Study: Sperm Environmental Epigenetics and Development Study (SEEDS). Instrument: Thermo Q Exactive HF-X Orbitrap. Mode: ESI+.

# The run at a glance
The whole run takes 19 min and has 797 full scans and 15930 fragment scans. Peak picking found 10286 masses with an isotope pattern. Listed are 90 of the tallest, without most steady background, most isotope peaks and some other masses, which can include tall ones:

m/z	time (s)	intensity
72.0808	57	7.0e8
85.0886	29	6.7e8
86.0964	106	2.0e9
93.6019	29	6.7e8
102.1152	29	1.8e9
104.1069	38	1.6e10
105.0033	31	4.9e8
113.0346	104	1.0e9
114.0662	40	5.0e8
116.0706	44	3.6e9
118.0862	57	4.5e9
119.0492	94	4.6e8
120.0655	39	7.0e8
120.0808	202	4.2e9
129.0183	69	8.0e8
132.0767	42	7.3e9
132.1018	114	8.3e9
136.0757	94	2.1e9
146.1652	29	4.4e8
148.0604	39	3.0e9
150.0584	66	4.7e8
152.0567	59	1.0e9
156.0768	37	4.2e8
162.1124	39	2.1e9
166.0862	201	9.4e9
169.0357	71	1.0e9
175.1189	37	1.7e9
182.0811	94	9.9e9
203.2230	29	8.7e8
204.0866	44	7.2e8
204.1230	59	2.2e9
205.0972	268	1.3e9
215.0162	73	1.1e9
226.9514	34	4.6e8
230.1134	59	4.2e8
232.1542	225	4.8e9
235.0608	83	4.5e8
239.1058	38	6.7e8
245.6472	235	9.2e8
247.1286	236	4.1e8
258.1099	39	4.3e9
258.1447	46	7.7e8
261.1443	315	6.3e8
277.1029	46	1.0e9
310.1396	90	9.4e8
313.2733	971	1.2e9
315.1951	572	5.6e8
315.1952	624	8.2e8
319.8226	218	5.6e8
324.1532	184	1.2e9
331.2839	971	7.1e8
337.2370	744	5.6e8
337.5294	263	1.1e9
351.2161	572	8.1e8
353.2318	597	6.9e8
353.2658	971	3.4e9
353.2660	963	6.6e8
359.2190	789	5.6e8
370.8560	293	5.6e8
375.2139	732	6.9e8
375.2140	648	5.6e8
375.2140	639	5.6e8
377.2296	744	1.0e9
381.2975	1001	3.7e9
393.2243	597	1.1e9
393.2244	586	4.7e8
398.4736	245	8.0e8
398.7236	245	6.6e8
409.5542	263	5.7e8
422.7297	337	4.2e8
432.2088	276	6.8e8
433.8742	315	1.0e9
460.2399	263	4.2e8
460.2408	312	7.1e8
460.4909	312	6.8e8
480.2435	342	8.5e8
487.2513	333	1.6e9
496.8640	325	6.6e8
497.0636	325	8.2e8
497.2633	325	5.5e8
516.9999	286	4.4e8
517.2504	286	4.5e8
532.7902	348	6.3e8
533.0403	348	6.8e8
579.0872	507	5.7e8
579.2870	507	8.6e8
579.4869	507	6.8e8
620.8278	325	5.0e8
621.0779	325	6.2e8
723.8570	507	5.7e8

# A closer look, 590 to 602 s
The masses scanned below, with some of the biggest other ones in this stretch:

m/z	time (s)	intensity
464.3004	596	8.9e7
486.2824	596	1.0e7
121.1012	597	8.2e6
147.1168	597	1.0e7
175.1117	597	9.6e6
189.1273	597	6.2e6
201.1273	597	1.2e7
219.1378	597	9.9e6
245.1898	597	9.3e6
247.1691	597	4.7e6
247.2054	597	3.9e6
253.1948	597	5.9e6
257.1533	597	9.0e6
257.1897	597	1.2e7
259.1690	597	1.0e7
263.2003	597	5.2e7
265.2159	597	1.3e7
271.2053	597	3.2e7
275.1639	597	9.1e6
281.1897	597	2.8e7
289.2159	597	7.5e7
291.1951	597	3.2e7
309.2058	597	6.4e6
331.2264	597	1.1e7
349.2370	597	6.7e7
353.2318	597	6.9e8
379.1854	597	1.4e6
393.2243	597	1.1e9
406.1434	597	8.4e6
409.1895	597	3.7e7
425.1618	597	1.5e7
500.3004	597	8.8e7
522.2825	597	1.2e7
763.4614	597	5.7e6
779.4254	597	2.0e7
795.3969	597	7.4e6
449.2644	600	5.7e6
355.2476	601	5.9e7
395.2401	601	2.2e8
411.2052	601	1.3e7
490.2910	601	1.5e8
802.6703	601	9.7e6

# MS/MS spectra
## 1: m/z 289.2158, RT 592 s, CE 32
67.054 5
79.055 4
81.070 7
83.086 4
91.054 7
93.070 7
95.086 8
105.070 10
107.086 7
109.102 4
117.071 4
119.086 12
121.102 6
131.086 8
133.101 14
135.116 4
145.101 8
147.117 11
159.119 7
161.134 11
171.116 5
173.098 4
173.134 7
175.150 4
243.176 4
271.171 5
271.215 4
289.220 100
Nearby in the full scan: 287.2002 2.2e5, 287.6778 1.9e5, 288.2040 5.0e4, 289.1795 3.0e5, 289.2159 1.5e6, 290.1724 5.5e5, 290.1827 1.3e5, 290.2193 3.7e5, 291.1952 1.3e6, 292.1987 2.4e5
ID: Formula candidates: C19H29O2+, score 0.62. Assuming C19H29O2+: assigned ions: 171.116 C13H15+, 147.117 C11H15+, 145.101 C11H13+, 135.116 C10H15+, 133.101 C10H13+, 131.086 C10H11+, 121.102 C9H13+, 119.086 C9H11+, 117.071 C9H9+, 109.102 C8H13+, 107.086 C8H11+, 105.070 C8H9+, 95.086 C7H11+, 93.070 C7H9+, 91.054 C7H7+, 83.086 C6H11+, 81.070 C6H9+, 79.055 C6H7+, 67.054 C5H7+. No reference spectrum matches.

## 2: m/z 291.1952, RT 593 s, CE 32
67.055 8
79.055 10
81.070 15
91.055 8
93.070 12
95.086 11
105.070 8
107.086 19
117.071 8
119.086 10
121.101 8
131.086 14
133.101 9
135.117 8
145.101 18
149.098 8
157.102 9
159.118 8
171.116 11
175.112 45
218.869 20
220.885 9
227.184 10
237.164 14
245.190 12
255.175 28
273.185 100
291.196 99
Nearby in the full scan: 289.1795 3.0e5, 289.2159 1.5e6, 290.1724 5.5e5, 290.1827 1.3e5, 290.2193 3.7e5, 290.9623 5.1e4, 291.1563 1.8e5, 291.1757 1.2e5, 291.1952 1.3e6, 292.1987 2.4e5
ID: Composition C18H27O3+; not identified further. Estimated probability 1.00.
Peak assignments: 67.055: C5H7+ | 79.055: C6H7+ | 81.070: C6H9+ | 91.055: C7H7+ | 93.070: C7H9+ | 95.086: C7H11+ | 105.070: C8H9+ | 107.086: C8H11+ | 117.071: C9H9+ | 119.086: C9H11+ | 121.101: C9H13+ | 131.086: C10H11+ | 133.101: C10H13+ | 135.117: C10H15+ | 145.101: C11H13+ | 157.102: C12H13+ | 159.118: C12H15+ | 171.116: C13H15+ | 175.112: C12H15O+ | 237.164: C18H21+ | 245.190: C17H25O+ | 255.175: C18H23O+ | 273.185: C18H25O2+ | 291.196: C18H27O3+ (precursor)

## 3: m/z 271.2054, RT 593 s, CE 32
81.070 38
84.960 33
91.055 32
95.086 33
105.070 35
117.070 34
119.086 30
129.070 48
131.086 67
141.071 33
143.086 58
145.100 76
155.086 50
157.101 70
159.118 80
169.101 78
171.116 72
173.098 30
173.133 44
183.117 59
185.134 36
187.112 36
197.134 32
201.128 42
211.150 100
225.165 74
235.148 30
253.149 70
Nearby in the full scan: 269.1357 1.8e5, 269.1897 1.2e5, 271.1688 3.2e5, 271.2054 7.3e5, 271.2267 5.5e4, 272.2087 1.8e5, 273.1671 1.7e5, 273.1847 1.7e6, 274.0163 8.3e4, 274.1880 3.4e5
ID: Small ions: 173.133 C13H17+, 171.116 C13H15+, 169.101 C13H13+, 155.086 C12H11+, 143.086 C11H11+, 131.086 C10H11+, 129.070 C10H9+, 117.070 C9H9+, 105.070 C8H9+, 95.086 C7H11+, 91.055 C7H7+, 81.070 C6H9+. Formula: undetermined. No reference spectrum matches.

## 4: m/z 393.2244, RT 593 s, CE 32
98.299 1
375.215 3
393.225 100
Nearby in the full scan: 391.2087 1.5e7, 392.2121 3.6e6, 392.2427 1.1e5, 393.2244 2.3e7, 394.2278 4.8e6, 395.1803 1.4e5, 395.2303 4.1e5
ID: Composition C20H34NaO6+; not identified further. This scan alone may not settle the call. Estimated probability 0.90.
Peak assignments: 375.215: C20H32NaO5+ | 393.225: C20H34NaO6+ (precursor)
Candidates for C20H34O6 [M+Na]+, with the chance of each: 6-keto-PGF1a, CCCCCC(O)C=CC1C(O)CC(O)C1CC(=O)CCCCC(=O)O, p=0.29 | grayanotoxin III, CC1(O)CC23CC(O)C4(O)C(CC(O)C4(C)C)C(C)(O)C2CCC1C3O, p=0.04 | Kalmanol, CC1(O)CC2(O)CC(O)C3(O)C(CC(O)C3(C)C)C(C)(O)C3CCC1C32, p=0.03 | something else, p=0.64

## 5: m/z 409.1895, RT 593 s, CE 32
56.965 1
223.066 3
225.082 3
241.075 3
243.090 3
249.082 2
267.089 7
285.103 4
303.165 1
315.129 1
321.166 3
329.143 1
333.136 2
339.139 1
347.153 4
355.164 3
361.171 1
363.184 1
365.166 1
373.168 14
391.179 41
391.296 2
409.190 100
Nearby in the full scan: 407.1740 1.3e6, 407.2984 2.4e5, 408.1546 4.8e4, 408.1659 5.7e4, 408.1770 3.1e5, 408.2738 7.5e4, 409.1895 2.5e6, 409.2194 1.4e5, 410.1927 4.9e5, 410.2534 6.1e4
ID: Likely metal adduct ion. Estimated probability 0.54.

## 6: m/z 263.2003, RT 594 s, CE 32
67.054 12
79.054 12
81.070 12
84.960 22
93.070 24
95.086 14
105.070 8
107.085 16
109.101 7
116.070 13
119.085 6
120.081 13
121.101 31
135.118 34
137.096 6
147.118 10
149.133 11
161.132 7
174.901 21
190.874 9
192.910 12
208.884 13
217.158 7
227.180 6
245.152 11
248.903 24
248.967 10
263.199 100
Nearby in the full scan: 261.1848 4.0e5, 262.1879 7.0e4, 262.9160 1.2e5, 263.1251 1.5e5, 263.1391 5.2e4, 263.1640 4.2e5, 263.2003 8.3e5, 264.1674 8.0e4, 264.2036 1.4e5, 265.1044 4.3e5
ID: Neutral losses: 2 H2O to 227.180, C2H6O to 217.158. Small ions: 161.132 C12H17+, 149.133 C11H17+, 147.118 C11H15+, 135.118 C10H15+, 121.101 C9H13+, 119.085 C9H11+, 109.101 C8H13+, 107.085 C8H11+, 105.070 C8H9+, 95.086 C7H11+, 93.070 C7H9+, 81.070 C6H9+, 79.054 C6H7+, 67.054 C5H7+. Formula: undetermined. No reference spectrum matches.

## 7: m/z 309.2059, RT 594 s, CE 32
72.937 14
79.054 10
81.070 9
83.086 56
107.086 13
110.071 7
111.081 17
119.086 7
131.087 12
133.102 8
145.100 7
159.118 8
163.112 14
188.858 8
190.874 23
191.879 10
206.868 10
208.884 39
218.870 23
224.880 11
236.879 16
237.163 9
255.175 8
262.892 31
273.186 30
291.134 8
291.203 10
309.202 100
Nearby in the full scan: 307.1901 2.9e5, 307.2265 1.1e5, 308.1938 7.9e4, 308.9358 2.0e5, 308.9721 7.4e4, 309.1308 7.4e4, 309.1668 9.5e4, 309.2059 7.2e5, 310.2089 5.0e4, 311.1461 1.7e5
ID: Neutral losses: 2 H2O to 273.186, 3 H2O to 255.175. Small ions: 163.112 C11H15O+, 111.081 C7H11O+, 110.071 C5H8N3+, 107.086 C8H11+, 83.086 C6H11+, 81.070 C6H9+, 79.054 C6H7+. Formula: undetermined. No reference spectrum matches.

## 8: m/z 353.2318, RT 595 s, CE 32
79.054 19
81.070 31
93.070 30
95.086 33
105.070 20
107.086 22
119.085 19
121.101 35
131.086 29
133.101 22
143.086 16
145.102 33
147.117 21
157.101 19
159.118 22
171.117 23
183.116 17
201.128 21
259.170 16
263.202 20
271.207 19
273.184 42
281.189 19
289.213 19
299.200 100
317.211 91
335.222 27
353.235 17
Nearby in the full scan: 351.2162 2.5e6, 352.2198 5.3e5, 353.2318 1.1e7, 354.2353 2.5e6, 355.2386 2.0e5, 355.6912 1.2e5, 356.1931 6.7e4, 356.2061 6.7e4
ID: Composition C20H33O5+; not identified further. Estimated probability 1.00.
Peak assignments: 79.054: C6H7+ | 81.070: C6H9+ | 93.070: C7H9+ | 95.086: C7H11+ | 105.070: C8H9+ | 107.086: C8H11+ | 119.085: C9H11+ | 121.101: C9H13+ | 131.086: C10H11+ | 133.101: C10H13+ | 143.086: C11H11+ | 145.102: C11H13+ | 147.117: C11H15+ | 157.101: C12H13+ | 159.118: C12H15+ | 171.117: C13H15+ | 259.170: C17H23O2+ | 271.207: C19H27O+ | 299.200: C20H27O2+ | 317.211: C20H29O3+ | 335.222: C20H31O4+ | 353.235: C20H33O5+ (precursor)

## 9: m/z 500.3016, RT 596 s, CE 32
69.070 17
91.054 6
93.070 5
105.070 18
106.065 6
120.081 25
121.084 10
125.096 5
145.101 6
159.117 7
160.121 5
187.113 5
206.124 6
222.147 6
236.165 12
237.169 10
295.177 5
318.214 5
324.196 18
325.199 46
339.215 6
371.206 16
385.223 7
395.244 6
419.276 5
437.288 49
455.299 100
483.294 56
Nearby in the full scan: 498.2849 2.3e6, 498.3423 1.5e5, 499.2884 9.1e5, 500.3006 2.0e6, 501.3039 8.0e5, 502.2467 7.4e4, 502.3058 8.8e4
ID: Composition C29H42NO6+; not identified further. This scan alone may not settle the call.

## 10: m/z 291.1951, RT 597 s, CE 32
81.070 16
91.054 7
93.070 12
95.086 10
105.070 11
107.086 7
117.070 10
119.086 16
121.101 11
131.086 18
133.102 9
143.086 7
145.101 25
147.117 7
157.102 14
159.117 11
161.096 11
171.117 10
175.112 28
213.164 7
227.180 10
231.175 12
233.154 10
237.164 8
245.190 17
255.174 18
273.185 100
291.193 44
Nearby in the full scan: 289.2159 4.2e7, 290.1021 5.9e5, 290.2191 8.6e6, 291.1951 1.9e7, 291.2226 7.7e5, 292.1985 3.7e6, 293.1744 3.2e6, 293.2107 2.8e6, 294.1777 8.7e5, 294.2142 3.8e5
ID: Composition C18H27O3+; not identified further. Estimated probability 1.00.
Peak assignments: 81.070: C6H9+ | 91.054: C7H7+ | 93.070: C7H9+ | 95.086: C7H11+ | 105.070: C8H9+ | 107.086: C8H11+ | 117.070: C9H9+ | 119.086: C9H11+ | 121.101: C9H13+ | 131.086: C10H11+ | 133.102: C10H13+ | 143.086: C11H11+ | 145.101: C11H13+ | 147.117: C11H15+ | 157.102: C12H13+ | 159.117: C12H15+ | 161.096: C11H13O+ | 171.117: C13H15+ | 175.112: C12H15O+ | 213.164: C16H21+ | 227.180: C17H23+ | 231.175: C16H23O+ | 233.154: C15H21O2+ | 237.164: C18H21+ | 245.190: C17H25O+ | 255.174: C18H23O+ | 273.185: C18H25O2+ | 291.193: C18H27O3+ (precursor)

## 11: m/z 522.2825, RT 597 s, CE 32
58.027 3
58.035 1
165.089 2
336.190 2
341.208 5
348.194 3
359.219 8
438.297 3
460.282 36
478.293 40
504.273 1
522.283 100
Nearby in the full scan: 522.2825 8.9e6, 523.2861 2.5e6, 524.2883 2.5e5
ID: C29H41NNaO6+; most likely C29H41NO6 as [M+Na]+. No structure assigned. Estimated probability 0.91.
Peak assignments: 165.089: C8H14NaO2+ | 341.208: C20H30NaO3+ | 348.194: C21H27NNaO2+ | 359.219: C20H32NaO4+ | 438.297: C26H41NNaO3+ | 460.282: C28H39NNaO3+ | 478.293: C28H41NNaO4+ | 522.283: C29H41NNaO6+ (precursor)

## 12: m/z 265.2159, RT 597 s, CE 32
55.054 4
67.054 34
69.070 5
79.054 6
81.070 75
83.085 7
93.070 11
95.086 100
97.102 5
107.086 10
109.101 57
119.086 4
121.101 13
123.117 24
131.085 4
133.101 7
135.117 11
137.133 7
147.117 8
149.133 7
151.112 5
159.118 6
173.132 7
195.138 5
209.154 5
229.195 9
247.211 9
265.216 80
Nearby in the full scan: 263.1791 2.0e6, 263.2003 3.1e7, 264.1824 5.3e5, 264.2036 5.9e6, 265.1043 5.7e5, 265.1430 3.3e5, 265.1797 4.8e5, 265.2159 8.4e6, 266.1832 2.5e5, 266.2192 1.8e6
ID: Composition C17H29O2+; not identified further. Estimated probability 1.00.
Peak assignments: 55.054: C4H7+ | 67.054: C5H7+ | 69.070: C5H9+ | 79.054: C6H7+ | 81.070: C6H9+ | 83.085: C6H11+ | 93.070: C7H9+ | 95.086: C7H11+ | 97.102: C7H13+ | 107.086: C8H11+ | 109.101: C8H13+ | 119.086: C9H11+ | 121.101: C9H13+ | 123.117: C9H15+ | 131.085: C10H11+ | 133.101: C10H13+ | 135.117: C10H15+ | 137.133: C10H17+ | 147.117: C11H15+ | 149.133: C11H17+ | 151.112: C10H15O+ | 195.138: C12H19O2+ | 209.154: C13H21O2+ | 229.195: C17H25+ | 265.216: C17H29O2+ (precursor)

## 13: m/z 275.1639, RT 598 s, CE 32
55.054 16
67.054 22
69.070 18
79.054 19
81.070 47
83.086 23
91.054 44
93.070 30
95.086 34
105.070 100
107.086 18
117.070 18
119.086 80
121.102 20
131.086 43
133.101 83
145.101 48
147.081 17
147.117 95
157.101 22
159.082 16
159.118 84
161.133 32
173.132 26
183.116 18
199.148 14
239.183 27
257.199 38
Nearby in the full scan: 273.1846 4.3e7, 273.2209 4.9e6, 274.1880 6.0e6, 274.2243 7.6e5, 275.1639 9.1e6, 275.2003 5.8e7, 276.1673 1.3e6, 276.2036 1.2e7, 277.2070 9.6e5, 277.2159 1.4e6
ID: Composition C17H23O3+; not identified further. Estimated probability 0.99.
Peak assignments: 55.054: C4H7+ | 67.054: C5H7+ | 69.070: C5H9+ | 79.054: C6H7+ | 81.070: C6H9+ | 83.086: C6H11+ | 91.054: C7H7+ | 93.070: C7H9+ | 95.086: C7H11+ | 105.070: C8H9+ | 107.086: C8H11+ | 117.070: C9H9+ | 119.086: C9H11+ | 121.102: C9H13+ | 131.086: C10H11+ | 133.101: C10H13+ | 145.101: C11H13+ | 147.081: C10H11O+ | 147.117: C11H15+ | 157.101: C12H13+ | 159.118: C12H15+ | 161.133: C12H17+ | 173.132: C13H17+ | 183.116: C14H15+ | 199.148: C15H19+

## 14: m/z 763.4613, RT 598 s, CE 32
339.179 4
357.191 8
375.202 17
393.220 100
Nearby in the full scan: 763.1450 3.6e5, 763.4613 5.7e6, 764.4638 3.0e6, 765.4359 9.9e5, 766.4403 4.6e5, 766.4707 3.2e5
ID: Tentative composition C40H68NaO12+. Another ion of the same compound would help confirm this. Estimated probability 0.76.
Peak assignments: 339.179: C16H28NaO6+ | 357.191: C18H29O7+ | 375.202: C18H31O8+

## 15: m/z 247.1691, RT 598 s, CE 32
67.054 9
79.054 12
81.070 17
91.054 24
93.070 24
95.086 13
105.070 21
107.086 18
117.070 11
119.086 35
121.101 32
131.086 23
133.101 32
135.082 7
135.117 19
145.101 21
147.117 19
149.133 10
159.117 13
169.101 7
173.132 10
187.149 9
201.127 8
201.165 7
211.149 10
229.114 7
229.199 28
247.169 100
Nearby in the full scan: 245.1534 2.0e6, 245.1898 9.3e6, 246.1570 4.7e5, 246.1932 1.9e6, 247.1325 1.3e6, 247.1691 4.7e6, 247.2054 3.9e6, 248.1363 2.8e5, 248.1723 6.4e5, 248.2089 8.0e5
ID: Composition C16H23O2+; not identified further. Estimated probability 1.00.
Peak assignments: 67.054: C5H7+ | 79.054: C6H7+ | 81.070: C6H9+ | 91.054: C7H7+ | 93.070: C7H9+ | 95.086: C7H11+ | 105.070: C8H9+ | 107.086: C8H11+ | 117.070: C9H9+ | 119.086: C9H11+ | 121.101: C9H13+ | 131.086: C10H11+ | 133.101: C10H13+ | 135.117: C10H15+ | 145.101: C11H13+ | 147.117: C11H15+ | 149.133: C11H17+ | 159.117: C12H15+ | 169.101: C13H13+ | 173.132: C13H17+ | 187.149: C14H19+ | 201.127: C14H17O+ | 211.149: C16H19+ | 247.169: C16H23O2+ (precursor)

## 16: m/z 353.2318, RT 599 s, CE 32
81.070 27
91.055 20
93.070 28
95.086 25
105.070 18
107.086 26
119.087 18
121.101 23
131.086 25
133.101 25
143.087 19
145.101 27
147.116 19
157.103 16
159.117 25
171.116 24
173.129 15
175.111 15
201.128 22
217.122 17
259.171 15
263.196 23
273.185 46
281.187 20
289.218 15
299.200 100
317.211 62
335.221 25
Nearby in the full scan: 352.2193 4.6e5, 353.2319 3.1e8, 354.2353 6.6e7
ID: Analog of 16,16-dimethyl Prostaglandin E1 (CCCCC(C)(C)C(O)C=CC1C(O)CC(=O)C1CCCCCCC(=O)O); mass difference -30.0470, -C2H6. So [M+H]+ of C20H32O5. The scaffold is a hypothesis.
Peak assignments: 81.070: C6H9+ | 91.055: C7H7+ | 93.070: C7H9+ | 95.086: C7H11+ | 105.070: C8H9+ | 107.086: C8H11+ | 121.101: C9H13+ | 131.086: C10H11+ | 133.101: C10H13+ | 145.101: C11H13+ | 147.116: C11H15+ | 159.117: C12H15+ | 171.116: C13H15+ | 175.111: C12H15O+ | 273.185: C18H25O2+ | 299.200: C20H27O2+ | 317.211: C20H29O3+ | 335.221: C20H31O4+

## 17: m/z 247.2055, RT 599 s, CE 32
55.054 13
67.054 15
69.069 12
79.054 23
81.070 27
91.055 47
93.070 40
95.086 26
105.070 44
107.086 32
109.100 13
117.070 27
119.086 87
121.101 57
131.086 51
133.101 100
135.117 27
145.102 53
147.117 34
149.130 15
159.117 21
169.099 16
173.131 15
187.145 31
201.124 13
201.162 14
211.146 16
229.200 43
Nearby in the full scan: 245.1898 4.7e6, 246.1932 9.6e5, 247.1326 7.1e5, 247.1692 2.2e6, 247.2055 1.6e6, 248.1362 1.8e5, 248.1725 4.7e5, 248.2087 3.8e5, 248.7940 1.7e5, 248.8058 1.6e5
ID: Composition C17H27O+; not identified further. Estimated probability 1.00.
Peak assignments: 55.054: C4H7+ | 67.054: C5H7+ | 69.069: C5H9+ | 79.054: C6H7+ | 81.070: C6H9+ | 91.055: C7H7+ | 93.070: C7H9+ | 95.086: C7H11+ | 105.070: C8H9+ | 107.086: C8H11+ | 109.100: C8H13+ | 117.070: C9H9+ | 119.086: C9H11+ | 121.101: C9H13+ | 131.086: C10H11+ | 133.101: C10H13+ | 135.117: C10H15+ | 145.102: C11H13+ | 147.117: C11H15+ | 159.117: C12H15+

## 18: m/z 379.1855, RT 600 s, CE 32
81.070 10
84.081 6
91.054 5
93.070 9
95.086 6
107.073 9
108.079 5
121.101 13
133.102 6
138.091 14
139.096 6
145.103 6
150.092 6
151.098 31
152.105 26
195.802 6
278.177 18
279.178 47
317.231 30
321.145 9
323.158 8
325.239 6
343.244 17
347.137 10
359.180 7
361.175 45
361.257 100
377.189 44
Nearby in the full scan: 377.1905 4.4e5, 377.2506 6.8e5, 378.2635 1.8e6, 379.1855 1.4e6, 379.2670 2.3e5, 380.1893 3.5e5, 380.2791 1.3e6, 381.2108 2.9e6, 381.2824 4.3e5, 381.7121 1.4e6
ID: Neutral losses: H2O to 361.175. Small ions: 151.098 C7H11N4+, 121.101 C9H13+, 93.070 C7H9+, 84.081 C5H10N+, 81.070 C6H9+. Formula: undetermined. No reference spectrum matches.

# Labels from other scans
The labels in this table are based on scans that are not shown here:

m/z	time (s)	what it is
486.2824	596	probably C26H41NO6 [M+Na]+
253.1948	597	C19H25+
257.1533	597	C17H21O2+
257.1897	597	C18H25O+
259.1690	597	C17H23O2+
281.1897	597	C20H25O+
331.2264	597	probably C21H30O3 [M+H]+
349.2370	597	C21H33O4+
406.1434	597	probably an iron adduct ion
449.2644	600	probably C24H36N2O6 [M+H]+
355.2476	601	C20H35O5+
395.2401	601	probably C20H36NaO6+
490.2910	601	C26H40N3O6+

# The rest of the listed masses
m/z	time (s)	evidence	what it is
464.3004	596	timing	probably [M+H]+ of the molecule that gives 486.2824 (C26H41NO6)
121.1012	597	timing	probably an in-source fragment of the molecule that gives 353.2318 (C20H32O5)
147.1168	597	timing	probably an in-source fragment of the molecule that gives 353.2318 (C20H32O5)
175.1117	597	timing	probably an in-source fragment of the molecule that gives 291.1951 (C18H27O3+)
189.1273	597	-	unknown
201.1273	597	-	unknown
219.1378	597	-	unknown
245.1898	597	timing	probably an in-source fragment of the molecule that gives 291.1951 (C18H27O3+)
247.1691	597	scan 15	C16H23O2+
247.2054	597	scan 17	C17H27O+
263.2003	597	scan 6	unknown
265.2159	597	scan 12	C17H29O2+
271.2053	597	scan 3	unknown
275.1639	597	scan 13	C17H23O3+
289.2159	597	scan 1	unknown
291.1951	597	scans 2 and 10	C18H27O3+
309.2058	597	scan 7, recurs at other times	unknown (perhaps background, or a peak's tail)
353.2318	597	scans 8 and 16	probably C20H32O5 [M+H]+
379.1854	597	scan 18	unknown
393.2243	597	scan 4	probably C20H34NaO6+
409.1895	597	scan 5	probably a metal adduct ion
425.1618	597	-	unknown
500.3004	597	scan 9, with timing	probably [M+H]+ of the molecule that gives 522.2825 (C29H41NO6)
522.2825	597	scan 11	probably C29H41NO6 [M+Na]+
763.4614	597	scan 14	tentatively C40H68NaO12+
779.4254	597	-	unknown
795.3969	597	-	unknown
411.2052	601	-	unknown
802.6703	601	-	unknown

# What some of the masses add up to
- At 596 s, 2 masses probably come from one molecule, C26H41NO6: 486.2824 [M+Na]+ and 464.3004 [M+H]+.
- At 597 s, 3 masses probably come from one molecule, C20H32O5: 353.2318 [M+H]+, 121.1012 fragment and 147.1168 fragment.
- At 597 s, 2 masses probably come from one molecule, C29H41NO6: 522.2825 [M+Na]+ and 500.3004 [M+H]+.